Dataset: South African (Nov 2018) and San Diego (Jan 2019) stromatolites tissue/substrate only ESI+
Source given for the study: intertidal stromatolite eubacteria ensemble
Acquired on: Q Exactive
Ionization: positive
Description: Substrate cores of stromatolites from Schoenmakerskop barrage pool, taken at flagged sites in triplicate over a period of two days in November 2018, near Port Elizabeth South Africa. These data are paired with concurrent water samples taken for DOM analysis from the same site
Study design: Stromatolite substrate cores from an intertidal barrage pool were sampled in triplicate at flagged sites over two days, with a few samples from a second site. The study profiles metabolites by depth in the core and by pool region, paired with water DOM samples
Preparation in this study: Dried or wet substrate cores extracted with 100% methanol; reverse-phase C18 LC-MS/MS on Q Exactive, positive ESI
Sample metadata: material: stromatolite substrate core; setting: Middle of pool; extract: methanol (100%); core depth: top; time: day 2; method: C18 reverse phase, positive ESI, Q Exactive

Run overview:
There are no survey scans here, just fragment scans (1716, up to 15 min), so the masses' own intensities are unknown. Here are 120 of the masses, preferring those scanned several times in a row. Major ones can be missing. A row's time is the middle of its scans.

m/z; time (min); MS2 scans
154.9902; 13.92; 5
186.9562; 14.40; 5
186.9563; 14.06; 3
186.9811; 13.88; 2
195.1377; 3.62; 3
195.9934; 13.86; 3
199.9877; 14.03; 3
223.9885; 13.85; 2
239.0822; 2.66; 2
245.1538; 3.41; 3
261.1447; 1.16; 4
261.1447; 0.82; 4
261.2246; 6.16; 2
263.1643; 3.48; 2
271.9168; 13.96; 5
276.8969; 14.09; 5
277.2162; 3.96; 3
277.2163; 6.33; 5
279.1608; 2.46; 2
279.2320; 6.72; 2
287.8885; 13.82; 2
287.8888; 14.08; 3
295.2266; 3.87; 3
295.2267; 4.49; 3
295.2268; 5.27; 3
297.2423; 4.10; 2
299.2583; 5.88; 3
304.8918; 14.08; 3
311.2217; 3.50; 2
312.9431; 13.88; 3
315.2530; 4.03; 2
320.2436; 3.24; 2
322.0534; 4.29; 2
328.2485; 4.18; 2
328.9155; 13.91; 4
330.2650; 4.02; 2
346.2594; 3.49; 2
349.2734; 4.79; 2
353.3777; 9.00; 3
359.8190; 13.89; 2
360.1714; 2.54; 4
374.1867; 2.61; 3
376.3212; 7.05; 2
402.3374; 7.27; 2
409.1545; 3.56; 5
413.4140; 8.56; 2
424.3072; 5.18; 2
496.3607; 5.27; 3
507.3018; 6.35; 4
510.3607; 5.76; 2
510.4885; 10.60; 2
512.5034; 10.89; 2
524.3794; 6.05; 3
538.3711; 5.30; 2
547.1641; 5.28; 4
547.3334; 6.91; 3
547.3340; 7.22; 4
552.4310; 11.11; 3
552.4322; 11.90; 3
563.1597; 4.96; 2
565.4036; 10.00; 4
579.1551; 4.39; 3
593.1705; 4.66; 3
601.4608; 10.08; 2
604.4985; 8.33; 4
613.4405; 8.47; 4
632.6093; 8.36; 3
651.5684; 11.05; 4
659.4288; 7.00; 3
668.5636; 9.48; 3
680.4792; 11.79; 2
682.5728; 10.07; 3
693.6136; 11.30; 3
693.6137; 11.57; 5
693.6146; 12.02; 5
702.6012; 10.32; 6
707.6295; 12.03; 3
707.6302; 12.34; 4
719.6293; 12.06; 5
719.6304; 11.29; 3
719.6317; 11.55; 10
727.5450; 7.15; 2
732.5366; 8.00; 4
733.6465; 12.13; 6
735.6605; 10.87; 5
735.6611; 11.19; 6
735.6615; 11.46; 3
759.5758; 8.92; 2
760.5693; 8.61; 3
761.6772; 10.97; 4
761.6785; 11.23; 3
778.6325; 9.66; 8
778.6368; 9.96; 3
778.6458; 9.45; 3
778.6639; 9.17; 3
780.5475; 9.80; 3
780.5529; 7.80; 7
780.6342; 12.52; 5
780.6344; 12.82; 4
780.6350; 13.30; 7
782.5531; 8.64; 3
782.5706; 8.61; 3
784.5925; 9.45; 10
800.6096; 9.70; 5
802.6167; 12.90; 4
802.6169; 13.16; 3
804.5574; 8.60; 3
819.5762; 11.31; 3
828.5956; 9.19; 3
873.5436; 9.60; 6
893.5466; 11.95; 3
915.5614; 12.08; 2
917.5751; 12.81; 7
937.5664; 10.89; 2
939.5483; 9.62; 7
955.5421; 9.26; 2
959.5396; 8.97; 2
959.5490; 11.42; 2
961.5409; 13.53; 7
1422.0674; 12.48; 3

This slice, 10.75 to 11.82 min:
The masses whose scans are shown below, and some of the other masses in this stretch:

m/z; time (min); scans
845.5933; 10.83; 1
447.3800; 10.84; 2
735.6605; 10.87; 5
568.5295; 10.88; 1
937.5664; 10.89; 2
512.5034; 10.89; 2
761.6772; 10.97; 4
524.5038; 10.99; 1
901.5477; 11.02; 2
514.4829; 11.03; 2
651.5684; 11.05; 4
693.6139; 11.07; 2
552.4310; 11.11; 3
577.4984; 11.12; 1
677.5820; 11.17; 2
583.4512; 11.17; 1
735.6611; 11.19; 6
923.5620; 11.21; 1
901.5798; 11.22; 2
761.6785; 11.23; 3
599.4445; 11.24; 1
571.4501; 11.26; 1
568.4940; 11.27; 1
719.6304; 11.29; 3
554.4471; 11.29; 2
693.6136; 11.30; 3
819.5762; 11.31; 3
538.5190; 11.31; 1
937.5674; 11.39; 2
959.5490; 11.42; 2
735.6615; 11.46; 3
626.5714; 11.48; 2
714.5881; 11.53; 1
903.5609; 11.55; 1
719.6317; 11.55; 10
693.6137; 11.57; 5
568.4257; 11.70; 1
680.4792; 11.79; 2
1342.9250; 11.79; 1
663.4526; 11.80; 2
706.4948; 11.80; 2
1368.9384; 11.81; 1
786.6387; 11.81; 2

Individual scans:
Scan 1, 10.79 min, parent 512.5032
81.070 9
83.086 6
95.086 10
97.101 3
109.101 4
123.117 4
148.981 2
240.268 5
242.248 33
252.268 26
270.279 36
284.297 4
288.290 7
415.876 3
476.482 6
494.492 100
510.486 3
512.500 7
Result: C32H66NO3+; most likely C32H65NO3 as [M+H]+. No structure assigned. (p = 1.00).
Peak formulas, by exact mass:
  81.070 = C6H9+
  83.086 = C6H11+
  95.086 = C7H11+
  240.268 = C16H34N+
  242.248 = C15H32NO+
  252.268 = C17H34N+
  270.279 = C17H36NO+
  288.290 = C17H38NO2+
  476.482 = C32H62NO+ (loss of 2 H2O)
  494.492 = C32H64NO2+ (loss of H2O)
  512.500 = C32H66NO3+ (precursor)

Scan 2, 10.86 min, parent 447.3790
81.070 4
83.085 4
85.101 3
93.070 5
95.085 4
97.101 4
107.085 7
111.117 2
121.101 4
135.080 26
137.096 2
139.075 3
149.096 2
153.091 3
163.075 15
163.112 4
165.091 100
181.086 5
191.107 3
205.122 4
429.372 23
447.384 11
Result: Low-mass fragments fit 135.080 C9H11O+, 107.085 C8H11+.

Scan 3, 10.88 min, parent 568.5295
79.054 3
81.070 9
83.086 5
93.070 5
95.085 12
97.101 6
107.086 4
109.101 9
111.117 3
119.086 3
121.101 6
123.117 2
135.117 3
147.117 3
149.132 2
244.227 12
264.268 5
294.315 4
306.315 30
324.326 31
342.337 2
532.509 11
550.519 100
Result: A weak lead: Cer 35:1;O3, C35H69NO4, [M+H]+. (p = 0.57).
Peak formulas, by exact mass:
  81.070 = C6H9+
  83.086 = C6H11+
  93.070 = C7H9+
  95.085 = C7H11+
  97.101 = C7H13+
  107.086 = C8H11+
  109.101 = C8H13+
  121.101 = C9H13+
  244.227 = C14H30NO2+
  264.268 = C18H34N+
  306.315 = C21H40N+
  324.326 = C21H42NO+
  532.509 = C35H66NO2+ (loss of 2 H2O)
  550.519 = C35H68NO3+ (loss of H2O)

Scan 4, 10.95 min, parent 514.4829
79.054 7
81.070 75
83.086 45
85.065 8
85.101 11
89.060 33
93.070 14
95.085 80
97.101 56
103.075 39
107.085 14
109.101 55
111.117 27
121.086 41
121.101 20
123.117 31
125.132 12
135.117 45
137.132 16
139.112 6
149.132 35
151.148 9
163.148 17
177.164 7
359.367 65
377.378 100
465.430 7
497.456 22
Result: Ion formula probably C31H64NO4+. (p = 0.81).
Peak formulas, by exact mass:
  79.054 = C6H7+
  81.070 = C6H9+
  83.086 = C6H11+
  85.065 = C5H9O+
  85.101 = C6H13+
  93.070 = C7H9+
  95.085 = C7H11+
  97.101 = C7H13+
  103.075 = C5H11O2+
  107.085 = C8H11+
  109.101 = C8H13+
  111.117 = C8H15+
  121.086 = C5H13O3+
  121.101 = C9H13+
  123.117 = C9H15+
  125.132 = C9H17+
  135.117 = C10H15+
  137.132 = C10H17+
  139.112 = C9H15O+
  149.132 = C11H17+
  151.148 = C11H19+
  163.148 = C12H19+
  177.164 = C13H21+
  465.430 = C30H57O3+
  497.456 = C31H61O4+ (loss of NH3)

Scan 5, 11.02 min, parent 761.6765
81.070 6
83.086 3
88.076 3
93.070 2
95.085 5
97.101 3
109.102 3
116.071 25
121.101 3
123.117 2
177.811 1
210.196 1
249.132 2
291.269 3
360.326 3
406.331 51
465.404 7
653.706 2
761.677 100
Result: Low-mass fragments fit 121.101 C9H13+, 116.071 C5H10NO2+, 109.102 C8H13+, 97.101 C7H13+, 95.085 C7H11+, 88.076 C4H10NO+, 83.086 C6H11+, 81.070 C6H9+.

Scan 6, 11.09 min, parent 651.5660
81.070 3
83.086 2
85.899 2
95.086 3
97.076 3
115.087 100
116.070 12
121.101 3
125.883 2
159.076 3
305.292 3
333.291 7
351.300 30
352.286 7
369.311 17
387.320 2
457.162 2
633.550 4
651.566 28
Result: C39H75N2O5+; most likely C39H74N2O5 as [M+H]+. No structure assigned. (p = 0.98).
Structure candidates for C39H74N2O5 [M+H]+, most likely first:
  CCCCCCCCC=CCCCCCCCC(=O)OC(CCCCCCCCCCCCC)CC(=O)NC(CCCN)C(=O)O (in silico) 9%
  CCCCCCCCC=CCCCCCCCC(=O)OC(CCCCCCCC)CCCCCCC(=O)NC(CCCN)C(=O)O 7%
  something else 84%
Peak formulas, by exact mass:
  115.087 = C5H11N2O+
  116.070 = C5H10NO2+
  333.291 = C21H37N2O+
  351.300 = C21H39N2O2+
  352.286 = C21H38NO3+
  369.311 = C21H41N2O3+
  651.566 = C39H75N2O5+ (precursor)

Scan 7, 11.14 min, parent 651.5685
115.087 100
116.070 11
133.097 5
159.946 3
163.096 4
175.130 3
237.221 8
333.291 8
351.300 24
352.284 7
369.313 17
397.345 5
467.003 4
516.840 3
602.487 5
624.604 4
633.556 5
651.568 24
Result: C39H75N2O5+; most likely C39H74N2O5 as [M+H]+. No structure assigned. (p = 0.96).
Structure candidates for C39H74N2O5 [M+H]+, most likely first:
  CCCCCCCCC=CCCCCCCCC(=O)OC(CCCCCCCCCCCCC)CC(=O)NC(CCCN)C(=O)O (in silico) 9%
  CCCCCCCCC=CCCCCCCCC(=O)OC(CCCCCCCC)CCCCCCC(=O)NC(CCCN)C(=O)O 7%
  something else 84%
Peak formulas, by exact mass:
  115.087 = C5H11N2O+
  116.070 = C5H10NO2+
  133.097 = C5H13N2O2+
  237.221 = C16H29O+
  333.291 = C21H37N2O+
  351.300 = C21H39N2O2+
  352.284 = C21H38NO3+
  633.556 = C39H73N2O4+ (loss of H2O)
  651.568 = C39H75N2O5+ (precursor)

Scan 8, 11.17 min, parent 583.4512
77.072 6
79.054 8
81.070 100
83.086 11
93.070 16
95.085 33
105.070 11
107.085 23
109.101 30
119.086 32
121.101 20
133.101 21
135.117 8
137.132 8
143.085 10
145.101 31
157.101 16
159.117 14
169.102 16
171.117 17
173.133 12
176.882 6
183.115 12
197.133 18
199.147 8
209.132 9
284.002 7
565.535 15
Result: Ranked ion formulas (unconfirmed): C41H59O2+, score 0.83. Under C41H59O2+: peaks explained: 209.132 C16H17+, 199.147 C15H19+, 197.133 C15H17+, 173.133 C13H17+, 171.117 C13H15+, 169.102 C13H13+, 159.117 C12H15+, 157.101 C12H13+, 145.101 C11H13+, 143.085 C11H11+, 137.132 C10H17+, 135.117 C10H15+, 133.101 C10H13+, 121.101 C9H13+, 119.086 C9H11+, 109.101 C8H13+, 107.085 C8H11+, 105.070 C8H9+, 95.085 C7H11+, 93.070 C7H9+, 83.086 C6H11+, 81.070 C6H9+, 79.054 C6H7+.

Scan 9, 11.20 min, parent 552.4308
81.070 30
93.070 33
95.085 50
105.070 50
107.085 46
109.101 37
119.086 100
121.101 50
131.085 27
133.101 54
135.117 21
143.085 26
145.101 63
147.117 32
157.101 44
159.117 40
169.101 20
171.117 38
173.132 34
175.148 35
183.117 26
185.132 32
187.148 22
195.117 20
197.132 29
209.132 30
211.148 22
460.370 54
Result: Low-mass fragments fit 173.132 C13H17+, 171.117 C13H15+, 169.101 C13H13+, 159.117 C12H15+, 157.101 C12H13+, 147.117 C11H15+, 145.101 C11H13+, 143.085 C11H11+, 135.117 C10H15+, 133.101 C10H13+, 131.085 C10H11+, 121.101 C9H13+, 119.086 C9H11+, 109.101 C8H13+, 107.085 C8H11+, 105.070 C8H9+, 95.085 C7H11+, 93.070 C7H9+, 81.070 C6H9+. Ranked ion formulas (unconfirmed): C38H54N3+, score 0.14.

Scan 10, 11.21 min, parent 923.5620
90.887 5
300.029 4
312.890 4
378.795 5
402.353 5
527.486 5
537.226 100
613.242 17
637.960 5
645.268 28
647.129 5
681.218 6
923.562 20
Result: C56H76N4NaO6+; most likely C56H76N4O6 as [M+Na]+. No structure assigned. This ion alone may not settle the call. (p = 0.83).
Peak formulas, by exact mass:
  613.242 = C35H34N4NaO5+
  923.562 = C56H76N4NaO6+ (precursor)

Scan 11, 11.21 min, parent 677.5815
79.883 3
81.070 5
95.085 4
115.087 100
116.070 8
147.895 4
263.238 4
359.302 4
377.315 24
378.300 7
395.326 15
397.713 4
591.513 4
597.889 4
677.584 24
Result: C41H77N2O5+; most likely C41H76N2O5 as [M+H]+. No structure assigned. (p = 0.91). Class: Carboxylic acids and derivatives.
Structure candidates for C41H76N2O5 [M+H]+, most likely first:
  CCCCCCCCC=CCCCCCCCC(=O)OC(C=CCCCCCCCC)CCCCCCC(=O)NC(CCCN)C(=O)O 6%
  CCCCCCCCC=CCCCCCCCC(=O)OC(CCCCCC=CCCCCCCCC)CC(=O)NC(CCCN)C(=O)O (in silico) 5%
  something else 89%
Peak formulas, by exact mass:
  81.070 = C6H9+
  95.085 = C7H11+
  115.087 = C5H11N2O+
  116.070 = C5H10NO2+
  263.238 = C18H31O+
  377.315 = C23H41N2O2+
  378.300 = C23H40NO3+
  395.326 = C23H43N2O3+
  677.584 = C41H77N2O5+ (precursor)

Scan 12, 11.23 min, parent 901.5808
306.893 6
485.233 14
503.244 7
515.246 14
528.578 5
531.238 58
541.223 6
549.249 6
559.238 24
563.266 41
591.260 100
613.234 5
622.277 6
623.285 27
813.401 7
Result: Comes out with scan 10, and the two masses fit one molecule, C56H76N4O6, as [M+Na]+ there and [M+H]+ here. The ion is then C56H77N4O6+.
Peak formulas, by exact mass:
  531.238 = C33H31N4O3+
  549.249 = C33H33N4O4+
  563.266 = C34H35N4O4+
  591.260 = C35H35N4O5+
  623.285 = C36H39N4O6+

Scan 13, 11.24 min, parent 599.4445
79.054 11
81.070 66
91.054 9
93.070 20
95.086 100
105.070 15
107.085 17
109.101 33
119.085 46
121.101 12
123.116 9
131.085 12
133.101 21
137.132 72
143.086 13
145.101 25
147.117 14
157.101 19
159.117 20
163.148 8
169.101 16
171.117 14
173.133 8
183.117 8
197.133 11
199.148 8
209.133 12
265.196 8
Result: Low-mass fragments fit 173.133 C13H17+, 171.117 C13H15+, 169.101 C13H13+, 163.148 C12H19+, 159.117 C12H15+, 157.101 C12H13+, 147.117 C11H15+, 145.101 C11H13+, 143.086 C11H11+, 137.132 C10H17+, 133.101 C10H13+, 131.085 C10H11+, 123.116 C9H15+, 121.101 C9H13+, 119.085 C9H11+, 109.101 C8H13+, 107.085 C8H11+, 105.070 C8H9+, 95.086 C7H11+, 93.070 C7H9+, 91.054 C7H7+, 81.070 C6H9+, 79.054 C6H7+. Ranked ion formulas (unconfirmed): C41H59O3+, score 0.49; C34H64O6P+, score 0.25.

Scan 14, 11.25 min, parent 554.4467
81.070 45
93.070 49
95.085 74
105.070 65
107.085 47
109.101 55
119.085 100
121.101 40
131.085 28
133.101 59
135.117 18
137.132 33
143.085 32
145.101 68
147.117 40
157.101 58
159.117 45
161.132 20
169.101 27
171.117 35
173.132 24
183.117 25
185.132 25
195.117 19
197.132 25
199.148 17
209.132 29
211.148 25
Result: Low-mass fragments fit 173.132 C13H17+, 171.117 C13H15+, 169.101 C13H13+, 161.132 C12H17+, 159.117 C12H15+, 157.101 C12H13+, 147.117 C11H15+, 145.101 C11H13+, 143.085 C11H11+, 137.132 C10H17+, 135.117 C10H15+, 133.101 C10H13+, 131.085 C10H11+, 121.101 C9H13+, 119.085 C9H11+, 109.101 C8H13+, 107.085 C8H11+, 105.070 C8H9+, 95.085 C7H11+, 93.070 C7H9+, 81.070 C6H9+. Ranked ion formulas (unconfirmed): C38H56N3+, score 0.13.

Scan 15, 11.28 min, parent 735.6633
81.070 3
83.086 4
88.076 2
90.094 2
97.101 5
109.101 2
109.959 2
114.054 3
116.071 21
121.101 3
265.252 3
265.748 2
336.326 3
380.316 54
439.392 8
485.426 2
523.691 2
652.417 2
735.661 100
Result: Low-mass fragments fit 121.101 C9H13+, 116.071 C5H10NO2+, 114.054 C5H8NO2+, 97.101 C7H13+, 83.086 C6H11+, 81.070 C6H9+.

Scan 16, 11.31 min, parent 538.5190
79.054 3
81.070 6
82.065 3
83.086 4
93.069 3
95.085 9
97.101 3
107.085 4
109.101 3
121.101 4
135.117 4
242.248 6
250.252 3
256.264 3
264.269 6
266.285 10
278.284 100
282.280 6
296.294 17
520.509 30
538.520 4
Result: A weak lead: Cer 34:1;O2, C34H67NO3, [M+H]+. (p = 0.58).
Peak formulas, by exact mass:
  81.070 = C6H9+
  95.085 = C7H11+
  107.085 = C8H11+
  121.101 = C9H13+
  242.248 = C15H32NO+
  264.269 = C18H34N+
  266.285 = C18H36N+
  278.284 = C19H36N+
  282.280 = C18H36NO+
  296.294 = C19H38NO+
  520.509 = C34H66NO2+ (loss of H2O)
  538.520 = C34H68NO3+ (precursor)

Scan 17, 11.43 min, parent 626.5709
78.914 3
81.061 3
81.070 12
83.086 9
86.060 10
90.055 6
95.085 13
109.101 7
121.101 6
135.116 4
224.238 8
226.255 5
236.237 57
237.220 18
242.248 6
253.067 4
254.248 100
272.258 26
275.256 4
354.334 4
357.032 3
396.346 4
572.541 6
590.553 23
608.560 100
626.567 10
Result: A weak lead: Cer 38:1;O4, C38H75NO5, [M+H]+. (p = 0.62).
Peak formulas, by exact mass:
  81.070 = C6H9+
  83.086 = C6H11+
  86.060 = C4H8NO+
  90.055 = C3H8NO2+
  95.085 = C7H11+
  109.101 = C8H13+
  121.101 = C9H13+
  135.116 = C10H15+
  224.238 = C15H30N+
  236.237 = C16H30N+
  237.220 = C16H29O+
  242.248 = C15H32NO+
  254.248 = C16H32NO+
  272.258 = C16H34NO2+
  396.346 = C24H46NO3+
  572.541 = C38H70NO2+ (loss of 3 H2O)
  608.560 = C38H74NO4+ (loss of H2O)
  626.567 = C38H76NO5+ (precursor)

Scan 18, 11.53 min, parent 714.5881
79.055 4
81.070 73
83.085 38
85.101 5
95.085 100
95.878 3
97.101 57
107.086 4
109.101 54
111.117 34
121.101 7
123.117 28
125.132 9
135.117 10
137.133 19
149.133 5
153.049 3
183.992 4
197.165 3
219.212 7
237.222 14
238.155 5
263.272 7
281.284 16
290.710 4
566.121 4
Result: [M+NH4]+ of C41H76O8; a weak lead is 2,3-diacetyloxypropyl 12-hexadecanoyloxyoctadecanoate, CCCCCCCCCCCCCCCC(=O)OC(CCCCCC)CCCCCCCCCCC(=O)OCC(COC(C)=O)OC(C)=O or something close to it. (p = 0.51).
Peak formulas, by exact mass:
  81.070 = C6H9+
  83.085 = C6H11+
  85.101 = C6H13+
  95.085 = C7H11+
  97.101 = C7H13+
  107.086 = C8H11+
  109.101 = C8H13+
  111.117 = C8H15+
  121.101 = C9H13+
  123.117 = C9H15+
  125.132 = C9H17+
  135.117 = C10H15+
  137.133 = C10H17+
  149.133 = C11H17+
  219.212 = C16H27+
  237.222 = C16H29O+
  281.284 = C19H37O+

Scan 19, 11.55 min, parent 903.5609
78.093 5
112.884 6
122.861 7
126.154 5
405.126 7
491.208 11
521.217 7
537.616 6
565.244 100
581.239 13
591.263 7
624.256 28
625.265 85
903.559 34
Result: [M+H]+ of C55H74N4O7; a weak lead is C=Cc1c(C)c2cc3nc(c4c5nc(cc6[nH]c(cc1[nH]2)c(C)c6CC)C(C)=C5C(=O)OC4(O)C(=O)OC)C(CCC(=O)OCC=C(C)CCCC(C)CCCC(C)CCCC(C)C)C3C or something close to it. This scan alone may not settle the call. (p = 0.53).
Peak formulas, by exact mass:
  405.126 = C31H17O+
  521.217 = C31H29N4O4+
  565.244 = C33H33N4O5+
  581.239 = C33H33N4O6+
  624.256 = C35H36N4O7+•
  625.265 = C35H37N4O7+
  903.559 = C55H75N4O7+ (precursor)

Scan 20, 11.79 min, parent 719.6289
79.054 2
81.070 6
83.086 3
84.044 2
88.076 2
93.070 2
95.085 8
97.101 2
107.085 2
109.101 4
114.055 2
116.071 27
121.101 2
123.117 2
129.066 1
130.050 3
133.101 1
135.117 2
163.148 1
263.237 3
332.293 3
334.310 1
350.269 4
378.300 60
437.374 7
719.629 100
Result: Ion formula probably C44H83N2O5+. (p = 0.52).
Peak formulas, by exact mass:
  81.070 = C6H9+
  83.086 = C6H11+
  93.070 = C7H9+
  95.085 = C7H11+
  97.101 = C7H13+
  109.101 = C8H13+
  116.071 = C5H10NO2+
  121.101 = C9H13+
  130.050 = C5H8NO3+
  263.237 = C18H31O+
  350.269 = C21H36NO3+
  378.300 = C23H40NO3+
  437.374 = C26H49N2O3+
  719.629 = C44H83N2O5+ (precursor)

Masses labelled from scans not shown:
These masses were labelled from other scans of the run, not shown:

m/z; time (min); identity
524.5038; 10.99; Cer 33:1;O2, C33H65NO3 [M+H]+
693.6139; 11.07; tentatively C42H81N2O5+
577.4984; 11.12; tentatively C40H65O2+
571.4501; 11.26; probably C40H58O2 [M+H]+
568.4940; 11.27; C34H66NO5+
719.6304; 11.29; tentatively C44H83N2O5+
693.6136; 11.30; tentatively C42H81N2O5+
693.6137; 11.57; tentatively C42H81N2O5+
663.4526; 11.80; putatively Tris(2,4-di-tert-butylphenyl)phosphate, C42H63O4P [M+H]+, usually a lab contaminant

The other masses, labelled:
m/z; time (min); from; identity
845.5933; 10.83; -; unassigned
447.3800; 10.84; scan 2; unassigned
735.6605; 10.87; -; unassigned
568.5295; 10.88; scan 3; tentatively Cer 35:1;O3, C35H69NO4 [M+H]+
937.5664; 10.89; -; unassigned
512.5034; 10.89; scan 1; probably C32H65NO3 [M+H]+
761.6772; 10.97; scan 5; unassigned
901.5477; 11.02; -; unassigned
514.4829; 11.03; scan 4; tentatively C31H64NO4+
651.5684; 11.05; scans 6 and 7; probably C39H74N2O5 [M+H]+
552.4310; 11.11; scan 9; unassigned
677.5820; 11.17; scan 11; probably C41H76N2O5 [M+H]+
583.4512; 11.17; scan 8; unassigned
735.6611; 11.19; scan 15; unassigned
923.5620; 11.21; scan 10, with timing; probably [M+Na]+ of the molecule that gives 901.5798 (C56H76N4O6)
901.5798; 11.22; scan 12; probably C56H76N4O6 [M+H]+
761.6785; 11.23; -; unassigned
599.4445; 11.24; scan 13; unassigned
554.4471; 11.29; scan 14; unassigned
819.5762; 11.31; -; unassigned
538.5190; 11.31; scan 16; tentatively Cer 34:1;O2, C34H67NO3 [M+H]+
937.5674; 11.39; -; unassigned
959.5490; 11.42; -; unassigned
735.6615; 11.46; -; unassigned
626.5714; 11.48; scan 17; tentatively Cer 38:1;O4, C38H75NO5 [M+H]+
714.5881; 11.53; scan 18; tentatively 2,3-diacetyloxypropyl 12-hexadecanoyloxyoctadecanoate or an isomer, C41H76O8 [M+NH4]+
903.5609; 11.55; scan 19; tentatively C=Cc1c(C)c2cc3nc(c4c5nc(cc6[nH]c(cc1[nH]2)c(C)c6CC)C(C)=C5C(=O)OC4(O)C(=O)OC)C(CCC(=O)OCC=C(C)CCCC(C)CCCC(C)CCCC(C)C)C3C or an isomer, C55H74N4O7 [M+H]+
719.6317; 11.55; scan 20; tentatively C44H83N2O5+
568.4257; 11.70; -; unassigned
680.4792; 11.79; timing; probably [M+NH4]+ of the molecule that gives 663.4526 (putatively Tris(2,4-di-tert-butylphenyl)phosphate), usually a lab contaminant
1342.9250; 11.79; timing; probably [2M+NH4]+ of the molecule that gives 663.4526 (putatively Tris(2,4-di-tert-butylphenyl)phosphate), usually a lab contaminant
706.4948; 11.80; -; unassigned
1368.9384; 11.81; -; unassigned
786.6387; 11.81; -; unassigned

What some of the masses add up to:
- At 11.22 min, 2 masses probably come from one molecule, C56H76N4O6: 901.5798 [M+H]+ and 923.5620 [M+Na]+.
- At 11.80 min, 3 masses probably come from one molecule, putatively Tris(2,4-di-tert-butylphenyl)phosphate (C42H63O4P), usually a lab contaminant: 663.4526 [M+H]+, 680.4792 [M+NH4]+ and 1342.9250 [2M+NH4]+.